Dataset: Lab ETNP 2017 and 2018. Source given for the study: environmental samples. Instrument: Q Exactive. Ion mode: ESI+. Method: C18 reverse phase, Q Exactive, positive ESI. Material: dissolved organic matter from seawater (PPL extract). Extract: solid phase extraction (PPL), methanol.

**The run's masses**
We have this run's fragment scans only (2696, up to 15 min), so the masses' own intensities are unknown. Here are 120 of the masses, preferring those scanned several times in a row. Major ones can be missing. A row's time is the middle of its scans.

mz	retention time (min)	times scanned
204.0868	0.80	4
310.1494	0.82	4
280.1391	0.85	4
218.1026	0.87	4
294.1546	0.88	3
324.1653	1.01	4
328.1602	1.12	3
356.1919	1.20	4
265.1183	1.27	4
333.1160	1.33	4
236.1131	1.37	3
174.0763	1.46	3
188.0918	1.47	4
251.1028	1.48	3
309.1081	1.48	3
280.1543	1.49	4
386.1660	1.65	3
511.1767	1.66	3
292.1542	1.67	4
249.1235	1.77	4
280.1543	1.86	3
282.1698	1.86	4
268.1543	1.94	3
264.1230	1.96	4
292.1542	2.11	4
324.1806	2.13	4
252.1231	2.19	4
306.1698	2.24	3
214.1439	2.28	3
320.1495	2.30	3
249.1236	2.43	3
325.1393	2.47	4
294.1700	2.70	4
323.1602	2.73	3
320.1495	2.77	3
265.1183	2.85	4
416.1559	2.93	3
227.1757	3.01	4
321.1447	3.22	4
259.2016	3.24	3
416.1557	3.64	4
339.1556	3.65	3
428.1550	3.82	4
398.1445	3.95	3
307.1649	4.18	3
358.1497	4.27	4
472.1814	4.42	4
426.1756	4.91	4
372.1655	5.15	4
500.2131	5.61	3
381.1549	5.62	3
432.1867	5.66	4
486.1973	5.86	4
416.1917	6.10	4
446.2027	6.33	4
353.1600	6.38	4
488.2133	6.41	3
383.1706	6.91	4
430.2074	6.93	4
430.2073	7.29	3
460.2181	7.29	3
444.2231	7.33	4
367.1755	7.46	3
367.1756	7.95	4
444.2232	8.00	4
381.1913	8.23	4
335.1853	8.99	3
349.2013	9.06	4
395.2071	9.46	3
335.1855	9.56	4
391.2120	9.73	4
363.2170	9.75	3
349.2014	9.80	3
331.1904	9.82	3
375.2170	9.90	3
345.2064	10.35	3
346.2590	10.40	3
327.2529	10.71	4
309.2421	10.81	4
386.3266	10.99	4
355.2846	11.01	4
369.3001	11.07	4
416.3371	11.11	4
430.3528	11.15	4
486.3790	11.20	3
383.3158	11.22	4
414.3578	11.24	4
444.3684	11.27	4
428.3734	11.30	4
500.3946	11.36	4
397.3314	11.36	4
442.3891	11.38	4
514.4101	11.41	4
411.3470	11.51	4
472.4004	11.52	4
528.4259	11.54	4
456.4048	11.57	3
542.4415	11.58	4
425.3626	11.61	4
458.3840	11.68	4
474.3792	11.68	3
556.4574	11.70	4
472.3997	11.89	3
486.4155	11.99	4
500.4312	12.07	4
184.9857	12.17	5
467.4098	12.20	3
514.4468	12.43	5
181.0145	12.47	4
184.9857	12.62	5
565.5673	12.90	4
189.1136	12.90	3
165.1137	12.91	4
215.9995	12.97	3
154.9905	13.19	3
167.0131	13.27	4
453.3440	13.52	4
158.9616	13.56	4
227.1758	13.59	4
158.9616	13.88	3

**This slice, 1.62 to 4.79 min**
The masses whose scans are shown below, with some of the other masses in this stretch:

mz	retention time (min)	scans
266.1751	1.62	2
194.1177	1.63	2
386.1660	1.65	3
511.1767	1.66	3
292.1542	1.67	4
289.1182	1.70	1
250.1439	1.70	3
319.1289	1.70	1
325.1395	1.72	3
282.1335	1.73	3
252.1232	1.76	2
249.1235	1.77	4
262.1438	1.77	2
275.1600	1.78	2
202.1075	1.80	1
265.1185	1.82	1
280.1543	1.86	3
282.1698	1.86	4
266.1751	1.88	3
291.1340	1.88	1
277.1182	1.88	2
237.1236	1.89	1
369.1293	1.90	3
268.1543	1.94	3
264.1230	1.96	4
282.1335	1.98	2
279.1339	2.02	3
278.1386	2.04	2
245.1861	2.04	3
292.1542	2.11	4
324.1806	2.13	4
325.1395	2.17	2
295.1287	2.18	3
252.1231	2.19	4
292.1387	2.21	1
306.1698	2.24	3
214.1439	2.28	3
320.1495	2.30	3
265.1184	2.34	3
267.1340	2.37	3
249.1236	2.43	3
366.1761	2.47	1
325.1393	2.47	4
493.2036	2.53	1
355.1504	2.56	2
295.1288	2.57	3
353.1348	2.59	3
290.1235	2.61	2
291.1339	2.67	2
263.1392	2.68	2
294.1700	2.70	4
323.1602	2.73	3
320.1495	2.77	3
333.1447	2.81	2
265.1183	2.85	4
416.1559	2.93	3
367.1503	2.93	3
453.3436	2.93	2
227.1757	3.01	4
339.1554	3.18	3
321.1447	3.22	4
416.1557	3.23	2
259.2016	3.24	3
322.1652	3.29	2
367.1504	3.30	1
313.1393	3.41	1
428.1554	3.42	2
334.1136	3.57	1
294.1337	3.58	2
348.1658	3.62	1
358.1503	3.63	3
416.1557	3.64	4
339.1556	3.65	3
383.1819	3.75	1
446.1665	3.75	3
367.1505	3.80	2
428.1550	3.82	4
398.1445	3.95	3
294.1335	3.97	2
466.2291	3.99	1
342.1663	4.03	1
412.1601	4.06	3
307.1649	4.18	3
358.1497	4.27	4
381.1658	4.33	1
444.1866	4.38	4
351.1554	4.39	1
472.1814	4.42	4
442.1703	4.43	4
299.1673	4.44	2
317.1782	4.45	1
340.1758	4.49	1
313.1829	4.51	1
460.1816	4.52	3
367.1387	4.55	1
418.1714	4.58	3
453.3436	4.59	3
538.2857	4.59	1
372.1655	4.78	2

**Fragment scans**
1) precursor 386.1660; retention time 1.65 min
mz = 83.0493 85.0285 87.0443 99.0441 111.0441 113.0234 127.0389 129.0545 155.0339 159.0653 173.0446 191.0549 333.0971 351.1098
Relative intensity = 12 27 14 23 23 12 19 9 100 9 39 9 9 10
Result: Ion C14H28NO11+, likely [M+NH4]+ of C14H24O11; structure open. Class: Organooxygen compounds.
Assigned peaks:
  191.0549 C7H11O6+ (C7H17NO5 lost)
  173.0446 C7H9O5+
  159.0653 C7H11O4+
  155.0339 C7H7O4+
  129.0545 C6H9O3+
  127.0389 C6H7O3+
  113.0234 C5H5O3+
  111.0441 C6H7O2+
  99.0441 C5H7O2+
  87.0443 C4H7O2+
  85.0285 C4H5O2+
  83.0493 C5H7O+

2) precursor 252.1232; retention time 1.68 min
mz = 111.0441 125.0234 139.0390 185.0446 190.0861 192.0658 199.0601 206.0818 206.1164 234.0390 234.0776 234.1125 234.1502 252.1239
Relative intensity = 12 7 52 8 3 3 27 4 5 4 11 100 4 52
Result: Ion C13H18NO4+, likely [M+H]+ of C13H17NO4; structure open.
Assigned peaks:
  252.1239 C13H18NO4+ (precursor)
  234.1125 C13H16NO3+ (H2O lost)
  139.0390 C7H7O3+ (C6H11NO lost)
  125.0234 C6H5O3+ (C7H13NO lost)
  111.0441 C6H7O2+ (C7H11NO2 lost)

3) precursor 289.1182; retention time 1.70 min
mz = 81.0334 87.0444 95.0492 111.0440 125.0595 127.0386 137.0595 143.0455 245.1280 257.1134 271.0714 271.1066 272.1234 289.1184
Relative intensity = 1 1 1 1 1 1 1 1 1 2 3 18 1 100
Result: Ion formula C15H17N2O4+; adduct and structure open.
Assigned peaks:
  289.1184 C15H17N2O4+ (precursor)
  271.1066 C15H15N2O3+ (H2O lost)
  245.1280 C14H17N2O2+ (CO2 lost)
  143.0455 C5H7N2O3+ (C10H10O lost)
  137.0595 C8H9O2+ (C7H8N2O2 lost)
  127.0386 C6H7O3+ (C9H10N2O lost)
  125.0595 C7H9O2+ (C8H8N2O2 lost)
  111.0440 C6H7O2+ (C9H10N2O2 lost)
  95.0492 C6H7O+ (C9H10N2O3 lost)
  87.0444 C4H7O2+
  81.0334 C5H5O+

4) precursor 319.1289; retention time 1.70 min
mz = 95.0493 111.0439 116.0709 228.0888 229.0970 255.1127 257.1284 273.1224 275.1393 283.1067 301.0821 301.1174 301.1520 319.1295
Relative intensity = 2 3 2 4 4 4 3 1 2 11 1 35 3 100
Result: Ion C16H19N2O5+, likely [M+H]+ of C16H18N2O5; structure open.
Possible structures for C16H18N2O5 [M+H]+ (probability):
  C=CC1=C(C)C(=O)NC1(O)C=C1NC(=O)C(CCC(=O)O)=C1C: 5%
  C=CC1=C(C)C(O)(C=C2NC(=O)C(CCC(=O)O)=C2C)NC1=O: 5%
  other: 90%
Assigned peaks:
  319.1295 C16H19N2O5+ (precursor)
  301.1174 C16H17N2O4+ (H2O lost)
  283.1067 C16H15N2O3+ (2 H2O lost)
  275.1393 C15H19N2O3+ (CO2 lost)
  257.1284 C15H17N2O2+ (CH2O3 lost)
  255.1127 C15H15N2O2+ (CH2O2 + H2O lost)
  229.0970 C13H13N2O2+ (C3H6O3 lost)
  228.0888 C13H12N2O2+•
  116.0709 C5H10NO2+
  111.0439 C6H7O2+
  95.0493 C6H7O+

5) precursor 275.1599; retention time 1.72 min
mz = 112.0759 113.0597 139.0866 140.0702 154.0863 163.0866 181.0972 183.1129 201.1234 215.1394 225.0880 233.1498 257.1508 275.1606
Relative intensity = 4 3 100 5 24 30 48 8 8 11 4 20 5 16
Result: Ion formula C12H23N2O5+; adduct and structure open.
Assigned peaks:
  275.1606 C12H23N2O5+ (precursor)
  233.1498 C10H21N2O4+ (C2H2O lost)
  215.1394 C10H19N2O3+ (C2H4O2 lost)
  201.1234 C9H17N2O3+ (C3H6O2 lost)
  183.1129 C9H15N2O2+ (C3H8O3 lost)
  181.0972 C9H13N2O2+
  163.0866 C9H11N2O+
  154.0863 C8H12NO2+ (C4H11NO3 lost)
  140.0702 C7H10NO2+ (C5H13NO3 lost)
  139.0866 C7H11N2O+ (C5H12O4 lost)

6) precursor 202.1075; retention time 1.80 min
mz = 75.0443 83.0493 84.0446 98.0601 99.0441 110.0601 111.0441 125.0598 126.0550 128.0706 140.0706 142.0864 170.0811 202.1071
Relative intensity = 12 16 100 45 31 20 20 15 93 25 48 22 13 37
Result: Ion formula C9H16NO4+; adduct and structure open.
Assigned peaks:
  202.1071 C9H16NO4+ (precursor)
  170.0811 C8H12NO3+ (CH4O lost)
  142.0864 C7H12NO2+ (C2H4O2 lost)
  140.0706 C7H10NO2+ (C2H6O2 lost)
  128.0706 C6H10NO2+ (C3H6O2 lost)
  126.0550 C6H8NO2+ (C3H8O2 lost)
  125.0598 C7H9O2+ (C2H7NO2 lost)
  111.0441 C6H7O2+ (C3H9NO2 lost)
  110.0601 C6H8NO+ (C3H8O3 lost)
  99.0441 C5H7O2+ (C4H9NO2 lost)
  98.0601 C5H8NO+ (C4H8O3 lost)
  84.0446 C4H6NO+ (C5H10O3 lost)
  83.0493 C5H7O+ (C4H9NO3 lost)
  75.0443 C3H7O2+ (C6H9NO2 lost)

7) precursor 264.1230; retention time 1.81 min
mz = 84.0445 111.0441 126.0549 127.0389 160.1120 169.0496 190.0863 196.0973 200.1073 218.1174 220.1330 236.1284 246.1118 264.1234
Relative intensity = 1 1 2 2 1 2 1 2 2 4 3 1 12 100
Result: Ion formula C14H18NO4+; adduct and structure open.
Assigned peaks:
  264.1234 C14H18NO4+ (precursor)
  246.1118 C14H16NO3+ (H2O lost)
  236.1284 C13H18NO3+ (CO lost)
  220.1330 C13H18NO2+ (CO2 lost)
  218.1174 C13H16NO2+ (CH2O2 lost)
  200.1073 C13H14NO+ (CH2O2 + H2O lost)
  196.0973 C10H14NO3+ (C4H4O lost)
  190.0863 C11H12NO2+ (C3H6O2 lost)
  169.0496 C8H9O4+ (C6H9N lost)
  160.1120 C11H14N+ (C3H4O4 lost)
  127.0389 C6H7O3+ (C8H11NO lost)
  126.0549 C6H8NO2+ (C8H10O2 lost)
  111.0441 C6H7O2+ (C8H11NO2 lost)
  84.0445 C4H6NO+ (C10H12O3 lost)

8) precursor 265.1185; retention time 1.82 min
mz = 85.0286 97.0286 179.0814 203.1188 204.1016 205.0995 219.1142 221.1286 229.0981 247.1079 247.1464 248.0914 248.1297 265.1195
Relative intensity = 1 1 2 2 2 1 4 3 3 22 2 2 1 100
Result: Ion C13H17N2O4+, likely [M+H]+ of C13H16N2O4; structure open.
Assigned peaks:
  265.1195 C13H17N2O4+ (precursor)
  248.0914 C13H14NO4+ (NH3 lost)
  247.1079 C13H15N2O3+ (H2O lost)
  229.0981 C13H13N2O2+ (2 H2O lost)
  221.1286 C12H17N2O2+ (CO2 lost)
  204.1016 C12H14NO2+ (CH3NO2 lost)
  203.1188 C12H15N2O+ (CH2O3 lost)
  179.0814 C9H11N2O2+ (C4H6O2 lost)
  85.0286 C4H5O2+ (C9H12N2O2 lost)

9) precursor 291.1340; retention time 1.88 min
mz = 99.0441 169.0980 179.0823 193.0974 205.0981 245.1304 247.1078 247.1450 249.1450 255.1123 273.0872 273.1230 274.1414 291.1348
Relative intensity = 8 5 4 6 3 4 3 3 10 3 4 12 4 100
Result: Ion formula C15H19N2O4+; adduct and structure open.
Assigned peaks:
  291.1348 C15H19N2O4+ (precursor)
  273.1230 C15H17N2O3+ (H2O lost)
  255.1123 C15H15N2O2+ (2 H2O lost)
  247.1450 C14H19N2O2+ (CO2 lost)
  247.1078 C13H15N2O3+ (C2H4O lost)
  205.0981 C11H13N2O2+ (C4H6O2 lost)
  193.0974 C10H13N2O2+ (C5H6O2 lost)
  179.0823 C9H11N2O2+ (C6H8O2 lost)
  169.0980 C8H13N2O2+ (C7H6O2 lost)
  99.0441 C5H7O2+ (C10H12N2O2 lost)

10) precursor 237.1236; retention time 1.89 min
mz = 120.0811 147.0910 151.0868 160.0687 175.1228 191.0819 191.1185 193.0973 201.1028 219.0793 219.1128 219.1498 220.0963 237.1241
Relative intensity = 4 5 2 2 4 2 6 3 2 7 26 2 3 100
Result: Ion formula probably C12H17N2O3+.
Assigned peaks:
  237.1241 C12H17N2O3+ (precursor)
  220.0963 C12H14NO3+ (NH3 lost)
  219.1128 C12H15N2O2+ (H2O lost)
  201.1028 C12H13N2O+ (2 H2O lost)
  193.0973 C10H13N2O2+ (C2H4O lost)
  191.1185 C11H15N2O+ (CH2O2 lost)
  191.0819 C10H11N2O2+ (C2H6O lost)
  175.1228 C11H15N2+ (CH2O3 lost)
  151.0868 C8H11N2O+ (C4H6O2 lost)
  147.0910 C9H11N2+ (C3H6O3 lost)
  120.0811 C8H10N+ (C4H7NO3 lost)

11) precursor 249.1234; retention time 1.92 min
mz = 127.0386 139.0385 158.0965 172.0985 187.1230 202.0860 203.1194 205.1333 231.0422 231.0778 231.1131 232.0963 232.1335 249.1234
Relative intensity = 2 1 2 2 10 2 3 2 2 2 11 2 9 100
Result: Ion formula C13H17N2O3+; adduct and structure open.
Assigned peaks:
  249.1234 C13H17N2O3+ (precursor)
  232.0963 C13H14NO3+ (NH3 lost)
  231.1131 C13H15N2O2+ (H2O lost)
  205.1333 C12H17N2O+ (CO2 lost)
  202.0860 C12H12NO2+ (CH5NO lost)
  187.1230 C12H15N2+ (CH2O3 lost)
  172.0985 C11H12N2+•
  158.0965 C11H12N+ (C2H5NO3 lost)
  139.0385 C7H7O3+ (C6H10N2 lost)
  127.0386 C6H7O3+ (C7H10N2 lost)

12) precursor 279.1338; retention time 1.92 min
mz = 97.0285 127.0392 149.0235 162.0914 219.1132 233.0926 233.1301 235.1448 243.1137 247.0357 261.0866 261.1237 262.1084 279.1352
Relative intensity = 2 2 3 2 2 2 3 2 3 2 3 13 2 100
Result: Ion formula C14H19N2O4+; adduct and structure open.
Assigned peaks:
  279.1352 C14H19N2O4+ (precursor)
  262.1084 C14H16NO4+ (NH3 lost)
  261.1237 C14H17N2O3+ (H2O lost)
  243.1137 C14H15N2O2+ (2 H2O lost)
  235.1448 C13H19N2O2+ (CO2 lost)
  233.0926 C12H13N2O3+ (C2H6O lost)
  219.1132 C12H15N2O2+ (C2H4O2 lost)
  162.0914 C10H12NO+ (C4H7NO3 lost)
  149.0235 C8H5O3+ (C6H14N2O lost)
  127.0392 C6H7O3+ (C8H12N2O lost)
  97.0285 C5H5O2+ (C9H14N2O2 lost)

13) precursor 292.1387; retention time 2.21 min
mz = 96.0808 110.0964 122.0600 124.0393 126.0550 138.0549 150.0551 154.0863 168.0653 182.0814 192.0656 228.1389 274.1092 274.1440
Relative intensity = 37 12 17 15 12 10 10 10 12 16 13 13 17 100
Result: Ion formula probably C12H22NO7+.

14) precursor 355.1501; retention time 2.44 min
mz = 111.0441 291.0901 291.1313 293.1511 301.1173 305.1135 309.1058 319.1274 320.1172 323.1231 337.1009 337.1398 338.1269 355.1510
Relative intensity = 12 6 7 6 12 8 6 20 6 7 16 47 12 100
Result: Ion formula C16H23N2O7+; adduct and structure open.
Assigned peaks:
  355.1510 C16H23N2O7+ (precursor)
  337.1398 C16H21N2O6+ (H2O lost)
  323.1231 C15H19N2O6+ (CH4O lost)
  305.1135 C15H17N2O5+
  301.1173 C16H17N2O4+ (3 H2O lost)
  111.0441 C6H7O2+

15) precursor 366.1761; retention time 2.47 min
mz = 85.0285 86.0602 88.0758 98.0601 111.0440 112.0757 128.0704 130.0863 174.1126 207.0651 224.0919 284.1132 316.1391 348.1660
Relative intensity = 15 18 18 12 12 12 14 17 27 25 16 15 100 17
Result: Ion C15H28NO9+, likely [M+H]+ of C15H27NO9; structure open.
Assigned peaks:
  348.1660 C15H26NO8+ (H2O lost)
  316.1391 C14H22NO7+
  284.1132 C13H18NO6+
  174.1126 C8H16NO3+ (C7H12O6 lost)
  130.0863 C6H12NO2+
  128.0704 C6H10NO2+
  112.0757 C6H10NO+
  111.0440 C6H7O2+
  98.0601 C5H8NO+
  88.0758 C4H10NO+
  86.0602 C4H8NO+
  85.0285 C4H5O2+

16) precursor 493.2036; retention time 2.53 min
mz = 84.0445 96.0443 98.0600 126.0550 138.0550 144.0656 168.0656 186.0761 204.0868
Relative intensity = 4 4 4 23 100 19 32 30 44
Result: Ion formula C20H33N2O12+; adduct and structure open. Class: Organooxygen compounds.
Assigned peaks:
  204.0868 C8H14NO5+
  186.0761 C8H12NO4+
  168.0656 C8H10NO3+
  144.0656 C6H10NO3+
  138.0550 C7H8NO2+
  126.0550 C6H8NO2+
  84.0445 C4H6NO+

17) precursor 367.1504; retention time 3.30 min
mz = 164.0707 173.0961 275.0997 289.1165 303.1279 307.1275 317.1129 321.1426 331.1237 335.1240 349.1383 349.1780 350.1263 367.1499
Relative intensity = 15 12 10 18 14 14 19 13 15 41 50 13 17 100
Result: Ion formula C17H23N2O7+; adduct and structure open.
Assigned peaks:
  367.1499 C17H23N2O7+ (precursor)
  349.1383 C17H21N2O6+ (H2O lost)
  335.1240 C16H19N2O6+ (CH4O lost)
  317.1129 C16H17N2O5+
  289.1165 C12H19NO7+•
  275.0997 C11H17NO7+•
  173.0961 C12H13O+ (C5H10N2O6 lost)
  164.0707 C9H10NO2+

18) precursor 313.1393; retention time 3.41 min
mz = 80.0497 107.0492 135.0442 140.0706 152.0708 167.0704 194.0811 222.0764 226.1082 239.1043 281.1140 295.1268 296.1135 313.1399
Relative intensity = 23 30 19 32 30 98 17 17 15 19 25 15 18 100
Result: Ion formula C14H21N2O6+; adduct and structure open.
Assigned peaks:
  313.1399 C14H21N2O6+ (precursor)
  296.1135 C14H18NO6+ (NH3 lost)
  281.1140 C13H17N2O5+ (CH4O lost)
  226.1082 C11H16NO4+ (C3H5NO2 lost)
  222.0764 C11H12NO4+ (C3H9NO2 lost)
  194.0811 C10H12NO3+ (C4H9NO3 lost)
  167.0704 C9H11O3+ (C5H10N2O3 lost)
  152.0708 C8H10NO2+ (C6H11NO4 lost)
  140.0706 C7H10NO2+ (C7H11NO4 lost)
  135.0442 C8H7O2+ (C6H14N2O4 lost)
  107.0492 C7H7O+
  80.0497 C5H6N+

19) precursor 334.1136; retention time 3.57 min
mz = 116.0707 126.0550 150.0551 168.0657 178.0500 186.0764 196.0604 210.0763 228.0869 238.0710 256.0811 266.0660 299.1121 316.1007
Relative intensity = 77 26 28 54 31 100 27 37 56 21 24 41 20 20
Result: Ion formula probably C13H20NO9+.
Assigned peaks:
  266.0660 C12H12NO6+
  256.0811 C11H14NO6+ (C2H6O3 lost)
  238.0710 C11H12NO5+
  228.0869 C10H14NO5+ (C3H6O4 lost)
  210.0763 C10H12NO4+ (C3H8O5 lost)
  196.0604 C9H10NO4+ (C4H10O5 lost)
  186.0764 C8H12NO4+ (C5H8O5 lost)
  178.0500 C9H8NO3+
  168.0657 C8H10NO3+ (C5H10O6 lost)
  150.0551 C8H8NO2+ (C5H12O7 lost)
  126.0550 C6H8NO2+
  116.0707 C5H10NO2+

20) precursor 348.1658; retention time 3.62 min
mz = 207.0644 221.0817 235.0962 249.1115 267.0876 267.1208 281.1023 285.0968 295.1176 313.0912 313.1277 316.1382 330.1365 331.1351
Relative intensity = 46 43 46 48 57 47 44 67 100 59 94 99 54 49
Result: Ion formula C15H26NO8+; adduct and structure open.
Assigned peaks:
  316.1382 C14H22NO7+ (CH4O lost)
  313.1277 C15H21O7+ (H2O + NH3 lost)
  295.1176 C15H19O6+ (2 H2O + NH3 lost)
  285.0968 C13H17O7+
  281.1023 C14H17O6+
  249.1115 C14H17O4+
  235.0962 C13H15O4+
  221.0817 C12H13O4+

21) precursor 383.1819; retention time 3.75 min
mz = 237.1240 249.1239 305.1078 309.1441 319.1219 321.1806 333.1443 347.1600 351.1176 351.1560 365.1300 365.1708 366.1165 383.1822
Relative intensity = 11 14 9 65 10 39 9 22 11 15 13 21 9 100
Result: Precursor loses H2O to 365.1708, CH4O to 351.1560, 2 H2O to 347.1600, C6H10O4 to 237.1240. Formula candidates: C18H27N2O7+ 0.63. The first would be C18H26N2O7 as [M+H]+. If C18H27N2O7+: fragment formulas: 365.1708 C18H25N2O6+, 351.1560 C17H23N2O6+, 347.1600 C18H23N2O5+, 333.1443 C17H21N2O5+, 321.1806 C17H25N2O4+, 309.1441 C15H21N2O5+, 249.1239 C13H17N2O3+, 237.1240 C12H17N2O3+. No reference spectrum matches.

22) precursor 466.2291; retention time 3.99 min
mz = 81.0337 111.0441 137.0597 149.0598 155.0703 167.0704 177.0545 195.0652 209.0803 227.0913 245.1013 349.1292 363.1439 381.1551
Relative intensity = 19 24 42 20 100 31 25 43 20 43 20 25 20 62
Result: Ion C20H36NO11+, likely [M+NH4]+ of C20H32O11; structure open.
Assigned peaks:
  381.1551 C19H25O8+
  363.1439 C19H23O7+
  349.1292 C18H21O7+
  245.1013 C11H17O6+
  227.0913 C11H15O5+
  209.0803 C11H13O4+
  195.0652 C10H11O4+
  177.0545 C10H9O3+
  167.0704 C9H11O3+
  155.0703 C8H11O3+
  149.0598 C9H9O2+
  137.0597 C8H9O2+
  111.0441 C6H7O2+
  81.0337 C5H5O+

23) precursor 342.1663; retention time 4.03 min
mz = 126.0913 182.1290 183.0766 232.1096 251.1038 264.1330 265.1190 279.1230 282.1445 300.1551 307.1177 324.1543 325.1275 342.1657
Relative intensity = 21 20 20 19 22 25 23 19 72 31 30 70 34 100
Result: Ion C15H24N3O6+, likely [M+H]+ of C15H23N3O6; structure open. Class: Carboxylic acids and derivatives.
Assigned peaks:
  342.1657 C15H24N3O6+ (precursor)
  324.1543 C15H22N3O5+ (H2O lost)
  300.1551 C13H22N3O5+ (C2H2O lost)
  282.1445 C13H20N3O4+ (C2H4O2 lost)
  265.1190 C13H17N2O4+ (C2H7NO2 lost)
  232.1096 C14H16O3+•
  183.0766 C8H11N2O3+ (C7H13NO3 lost)
  182.1290 C9H16N3O+ (C6H8O5 lost)
  126.0913 C7H12NO+

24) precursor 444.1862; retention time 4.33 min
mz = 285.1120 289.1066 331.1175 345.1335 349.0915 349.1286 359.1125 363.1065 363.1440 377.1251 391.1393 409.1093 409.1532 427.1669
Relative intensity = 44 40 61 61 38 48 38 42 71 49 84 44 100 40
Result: Ion C20H30NO10+, likely [M+NH4]+ of C20H26O10; structure open.
Assigned peaks:
  391.1393 C20H23O8+ (2 H2O + NH3 lost)
  363.1440 C19H23O7+
  363.1065 C18H19O8+
  359.1125 C19H19O7+
  349.1286 C18H21O7+
  349.0915 C17H17O8+
  345.1335 C19H21O6+
  331.1175 C18H19O6+
  285.1120 C17H17O4+

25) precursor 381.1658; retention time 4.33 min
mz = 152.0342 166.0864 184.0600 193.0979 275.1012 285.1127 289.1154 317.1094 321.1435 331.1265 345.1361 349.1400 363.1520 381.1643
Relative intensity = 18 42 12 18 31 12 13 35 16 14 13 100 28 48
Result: Ion formula probably C18H25N2O7+.
Assigned peaks:
  381.1643 C18H25N2O7+ (precursor)
  349.1400 C17H21N2O6+ (CH4O lost)
  321.1435 C16H21N2O5+ (C2H4O2 lost)
  289.1154 C12H19NO7+•
  285.1127 C17H17O4+
  193.0979 C10H13N2O2+ (C8H12O5 lost)
  184.0600 C8H10NO4+ (C10H15NO3 lost)
  166.0864 C9H12NO2+
  152.0342 C7H6NO3+

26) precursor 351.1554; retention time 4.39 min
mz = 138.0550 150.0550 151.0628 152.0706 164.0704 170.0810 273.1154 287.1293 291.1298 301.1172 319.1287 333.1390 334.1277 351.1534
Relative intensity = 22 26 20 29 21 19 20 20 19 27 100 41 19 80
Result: Ion formula probably C17H23N2O6+.
Possible structures for C17H22N2O6 [M+H]+ (probability):
  COCCNC(=O)c1c(-c2ccc(OC)c(OC)c2)noc1C(C)O: 11%
  CCOc1cc(-c2noc(N)c2C(=O)OC)cc(OCC)c1OCC: 10%
  other: 79%
Assigned peaks:
  351.1534 C17H23N2O6+ (precursor)
  334.1277 C17H20NO6+ (NH3 lost)
  319.1287 C16H19N2O5+ (CH4O lost)
  301.1172 C16H17N2O4+
  170.0810 C8H12NO3+ (C9H11NO3 lost)
  164.0704 C9H10NO2+ (C8H13NO4 lost)
  152.0706 C8H10NO2+ (C9H13NO4 lost)
  151.0628 C8H9NO2+•
  150.0550 C8H8NO2+
  138.0550 C7H8NO2+

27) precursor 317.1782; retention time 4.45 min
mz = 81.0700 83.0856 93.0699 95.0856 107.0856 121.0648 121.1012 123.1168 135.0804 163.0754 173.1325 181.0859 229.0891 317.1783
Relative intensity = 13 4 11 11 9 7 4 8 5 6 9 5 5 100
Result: Formula candidates: C16H29O4S+ 0.51. The first would be C16H28O4S as [M+H]+. If C16H29O4S+: assigned ions: 229.0891 C11H17O3S+, 181.0859 C10H13O3+, 173.1325 C13H17+, 163.0754 C10H11O2+, 135.0804 C9H11O+, 123.1168 C9H15+, 121.1012 C9H13+, 121.0648 C8H9O+, 107.0856 C8H11+, 95.0856 C7H11+, 93.0699 C7H9+, 83.0856 C6H11+, 81.0700 C6H9+. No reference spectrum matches.

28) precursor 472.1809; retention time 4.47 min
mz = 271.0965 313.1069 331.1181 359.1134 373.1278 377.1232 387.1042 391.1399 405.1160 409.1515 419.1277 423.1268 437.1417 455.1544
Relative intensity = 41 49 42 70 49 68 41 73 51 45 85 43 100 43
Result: Ion formula C21H30NO11+; adduct and structure open.
Assigned peaks:
  455.1544 C21H27O11+ (NH3 lost)
  423.1268 C20H23O10+
  391.1399 C20H23O8+
  377.1232 C19H21O8+
  373.1278 C20H21O7+
  359.1134 C19H19O7+
  331.1181 C18H19O6+
  313.1069 C18H17O5+

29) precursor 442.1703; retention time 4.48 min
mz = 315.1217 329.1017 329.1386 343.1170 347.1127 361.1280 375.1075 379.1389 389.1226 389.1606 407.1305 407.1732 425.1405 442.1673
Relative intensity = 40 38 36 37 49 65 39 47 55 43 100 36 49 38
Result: Ion C20H28NO10+, likely [M+NH4]+ of C20H24O10; structure open.
Assigned peaks:
  442.1673 C20H28NO10+ (precursor)
  389.1226 C20H21O8+ (2 H2O + NH3 lost)
  379.1389 C19H23O8+ (CH5NO2 lost)
  375.1075 C19H19O8+
  361.1280 C19H21O7+
  347.1127 C18H19O7+
  343.1170 C19H19O6+
  329.1386 C19H21O5+
  329.1017 C18H17O6+
  315.1217 C18H19O5+

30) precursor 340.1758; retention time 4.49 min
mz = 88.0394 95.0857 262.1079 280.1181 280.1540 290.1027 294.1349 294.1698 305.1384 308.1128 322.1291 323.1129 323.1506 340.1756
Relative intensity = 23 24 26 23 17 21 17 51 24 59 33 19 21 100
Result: Ion formula C17H26NO6+; adduct and structure open. A better scan would help confirm this.
Assigned peaks:
  340.1756 C17H26NO6+ (precursor)
  305.1384 C17H21O5+ (H2O + NH3 lost)
  294.1698 C16H24NO4+ (CH2O2 lost)
  294.1349 C15H20NO5+ (C2H6O lost)
  280.1540 C15H22NO4+ (C2H4O2 lost)
  280.1181 C14H18NO5+ (C3H8O lost)
  262.1079 C14H16NO4+
  95.0857 C7H11+

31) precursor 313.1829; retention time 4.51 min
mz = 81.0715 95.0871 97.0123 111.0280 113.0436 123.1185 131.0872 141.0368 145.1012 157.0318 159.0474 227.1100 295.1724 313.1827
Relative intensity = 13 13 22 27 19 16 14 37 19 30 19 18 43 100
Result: Ion formula probably C17H29O3S+.

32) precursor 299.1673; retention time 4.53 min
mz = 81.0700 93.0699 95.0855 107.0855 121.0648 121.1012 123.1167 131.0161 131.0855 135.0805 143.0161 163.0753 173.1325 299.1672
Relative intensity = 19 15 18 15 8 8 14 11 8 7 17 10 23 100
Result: Ion formula probably C16H27O3S+.
Assigned peaks:
  299.1672 C16H27O3S+ (precursor)
  173.1325 C13H17+
  163.0753 C10H11O2+
  143.0161 C6H7O2S+ (C10H20O lost)
  135.0805 C9H11O+ (C7H16O2S lost)
  131.0855 C10H11+
  131.0161 C5H7O2S+ (C11H20O lost)
  123.1167 C9H15+ (C7H12O3S lost)
  121.1012 C9H13+ (C7H14O3S lost)
  121.0648 C8H9O+ (C8H18O2S lost)
  107.0855 C8H11+ (C8H16O3S lost)
  95.0855 C7H11+
  93.0699 C7H9+
  81.0700 C6H9+

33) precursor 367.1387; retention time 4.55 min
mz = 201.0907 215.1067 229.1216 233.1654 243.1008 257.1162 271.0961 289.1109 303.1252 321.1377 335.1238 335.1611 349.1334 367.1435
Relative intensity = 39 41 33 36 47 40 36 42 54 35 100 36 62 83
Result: Ion C18H23O8+, likely [M+H]+ of C18H22O8; structure open.

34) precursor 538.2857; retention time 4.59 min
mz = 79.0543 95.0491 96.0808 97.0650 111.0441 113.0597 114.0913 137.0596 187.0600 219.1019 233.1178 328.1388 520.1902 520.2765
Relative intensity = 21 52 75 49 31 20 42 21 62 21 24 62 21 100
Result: Ion formula probably C24H44NO12+.
Assigned peaks:
  520.2765 C24H42NO11+ (H2O lost)
  233.1178 C14H17O3+
  219.1019 C13H15O3+
  187.0600 C8H11O5+
  137.0596 C8H9O2+
  114.0913 C6H12NO+
  113.0597 C6H9O2+
  111.0441 C6H7O2+
  97.0650 C6H9O+
  96.0808 C6H10N+
  95.0491 C6H7O+
  79.0543 C6H7+

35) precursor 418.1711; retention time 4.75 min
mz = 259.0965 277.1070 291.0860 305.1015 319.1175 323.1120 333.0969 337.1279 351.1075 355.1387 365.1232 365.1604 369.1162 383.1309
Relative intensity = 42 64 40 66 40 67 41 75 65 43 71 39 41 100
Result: Ion C18H28NO10+, likely [M+NH4]+ of C18H24O10; structure open.
Assigned peaks:
  365.1232 C18H21O8+ (2 H2O + NH3 lost)
  355.1387 C17H23O8+ (CH5NO2 lost)
  351.1075 C17H19O8+
  337.1279 C17H21O7+
  333.0969 C17H17O7+
  323.1120 C16H19O7+
  319.1175 C17H19O6+
  305.1015 C16H17O6+
  291.0860 C15H15O6+
  277.1070 C15H17O5+
  259.0965 C15H15O4+

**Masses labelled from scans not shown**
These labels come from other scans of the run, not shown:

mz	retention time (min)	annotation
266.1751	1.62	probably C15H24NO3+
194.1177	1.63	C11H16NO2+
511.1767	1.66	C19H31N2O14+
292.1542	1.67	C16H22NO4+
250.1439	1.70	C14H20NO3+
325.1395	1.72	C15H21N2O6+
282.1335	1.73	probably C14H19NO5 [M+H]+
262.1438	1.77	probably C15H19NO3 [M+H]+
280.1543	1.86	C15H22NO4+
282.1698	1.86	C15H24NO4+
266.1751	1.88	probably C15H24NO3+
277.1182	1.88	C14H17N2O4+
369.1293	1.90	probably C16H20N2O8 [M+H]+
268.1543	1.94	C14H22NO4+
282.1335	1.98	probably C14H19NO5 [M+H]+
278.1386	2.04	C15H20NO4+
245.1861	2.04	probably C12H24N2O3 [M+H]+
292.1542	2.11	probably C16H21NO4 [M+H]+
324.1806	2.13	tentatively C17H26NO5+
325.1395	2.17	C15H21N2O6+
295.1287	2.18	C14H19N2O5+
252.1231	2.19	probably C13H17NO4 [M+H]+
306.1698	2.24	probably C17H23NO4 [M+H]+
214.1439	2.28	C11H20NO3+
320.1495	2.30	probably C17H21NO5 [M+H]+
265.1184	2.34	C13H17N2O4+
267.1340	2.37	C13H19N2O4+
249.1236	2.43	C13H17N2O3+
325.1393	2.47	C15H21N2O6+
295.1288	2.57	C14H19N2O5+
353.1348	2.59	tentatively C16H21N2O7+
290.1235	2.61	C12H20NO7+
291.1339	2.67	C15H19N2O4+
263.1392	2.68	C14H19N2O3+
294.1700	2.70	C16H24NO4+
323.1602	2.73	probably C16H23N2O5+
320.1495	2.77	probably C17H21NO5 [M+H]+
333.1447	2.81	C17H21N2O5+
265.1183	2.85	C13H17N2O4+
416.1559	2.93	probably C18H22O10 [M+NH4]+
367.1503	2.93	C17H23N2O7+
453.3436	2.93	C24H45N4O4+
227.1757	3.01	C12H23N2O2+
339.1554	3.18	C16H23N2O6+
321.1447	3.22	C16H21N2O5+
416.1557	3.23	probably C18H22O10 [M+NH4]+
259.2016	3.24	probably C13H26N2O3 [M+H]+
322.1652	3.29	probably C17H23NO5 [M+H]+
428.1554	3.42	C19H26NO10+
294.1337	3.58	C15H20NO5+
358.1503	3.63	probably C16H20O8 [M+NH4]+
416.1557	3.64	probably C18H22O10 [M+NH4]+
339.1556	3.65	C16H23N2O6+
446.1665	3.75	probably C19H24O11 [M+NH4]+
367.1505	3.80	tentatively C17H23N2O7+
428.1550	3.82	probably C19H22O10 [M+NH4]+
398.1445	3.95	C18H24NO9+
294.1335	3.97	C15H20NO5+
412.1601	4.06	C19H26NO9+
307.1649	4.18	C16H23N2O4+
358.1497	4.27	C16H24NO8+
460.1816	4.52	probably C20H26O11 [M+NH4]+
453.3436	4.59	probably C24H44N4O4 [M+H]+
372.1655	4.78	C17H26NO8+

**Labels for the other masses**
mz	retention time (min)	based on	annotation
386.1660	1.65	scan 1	probably C14H24O11 [M+NH4]+
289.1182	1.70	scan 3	C15H17N2O4+
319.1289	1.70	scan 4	probably C16H18N2O5 [M+H]+
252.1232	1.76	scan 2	probably C13H17NO4 [M+H]+
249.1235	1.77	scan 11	C13H17N2O3+
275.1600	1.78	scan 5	C12H23N2O5+
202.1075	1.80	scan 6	C9H16NO4+
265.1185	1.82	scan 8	probably C13H16N2O4 [M+H]+
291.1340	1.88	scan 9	C15H19N2O4+
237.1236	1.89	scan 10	tentatively C12H17N2O3+
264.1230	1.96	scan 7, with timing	probably [M+H-H2O]+ of the molecule that gives 282.1335 (C14H19NO5)
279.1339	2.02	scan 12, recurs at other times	C14H19N2O4+ (perhaps background, or a peak's tail)
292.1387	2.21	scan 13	tentatively C12H22NO7+
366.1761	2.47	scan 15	probably C15H27NO9 [M+H]+
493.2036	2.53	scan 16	C20H33N2O12+
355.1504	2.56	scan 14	C16H23N2O7+
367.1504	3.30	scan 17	C17H23N2O7+
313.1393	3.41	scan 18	C14H21N2O6+
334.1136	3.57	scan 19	tentatively C13H20NO9+
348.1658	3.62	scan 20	C15H26NO8+
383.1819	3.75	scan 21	not assigned
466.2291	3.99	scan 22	probably C20H32O11 [M+NH4]+
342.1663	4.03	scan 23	probably C15H23N3O6 [M+H]+
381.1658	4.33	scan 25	tentatively C18H25N2O7+
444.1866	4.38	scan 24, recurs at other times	probably C20H26O10 [M+NH4]+ (perhaps background, or a peak's tail)
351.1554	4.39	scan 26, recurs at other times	tentatively C17H23N2O6+ (perhaps background, or a peak's tail)
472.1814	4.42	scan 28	C21H30NO11+
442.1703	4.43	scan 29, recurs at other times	probably C20H24O10 [M+NH4]+ (perhaps background, or a peak's tail)
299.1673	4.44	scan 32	tentatively C16H27O3S+
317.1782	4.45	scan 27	not assigned
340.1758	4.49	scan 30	probably C17H26NO6+
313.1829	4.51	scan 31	tentatively C17H29O3S+
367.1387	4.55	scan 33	probably C18H22O8 [M+H]+
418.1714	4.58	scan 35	probably C18H24O10 [M+NH4]+
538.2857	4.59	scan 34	tentatively C24H44NO12+

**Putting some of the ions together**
- At 1.98 min, 2 masses probably come from one molecule, C14H19NO5: 282.1335 [M+H]+ and 264.1230 [M+H-H2O]+.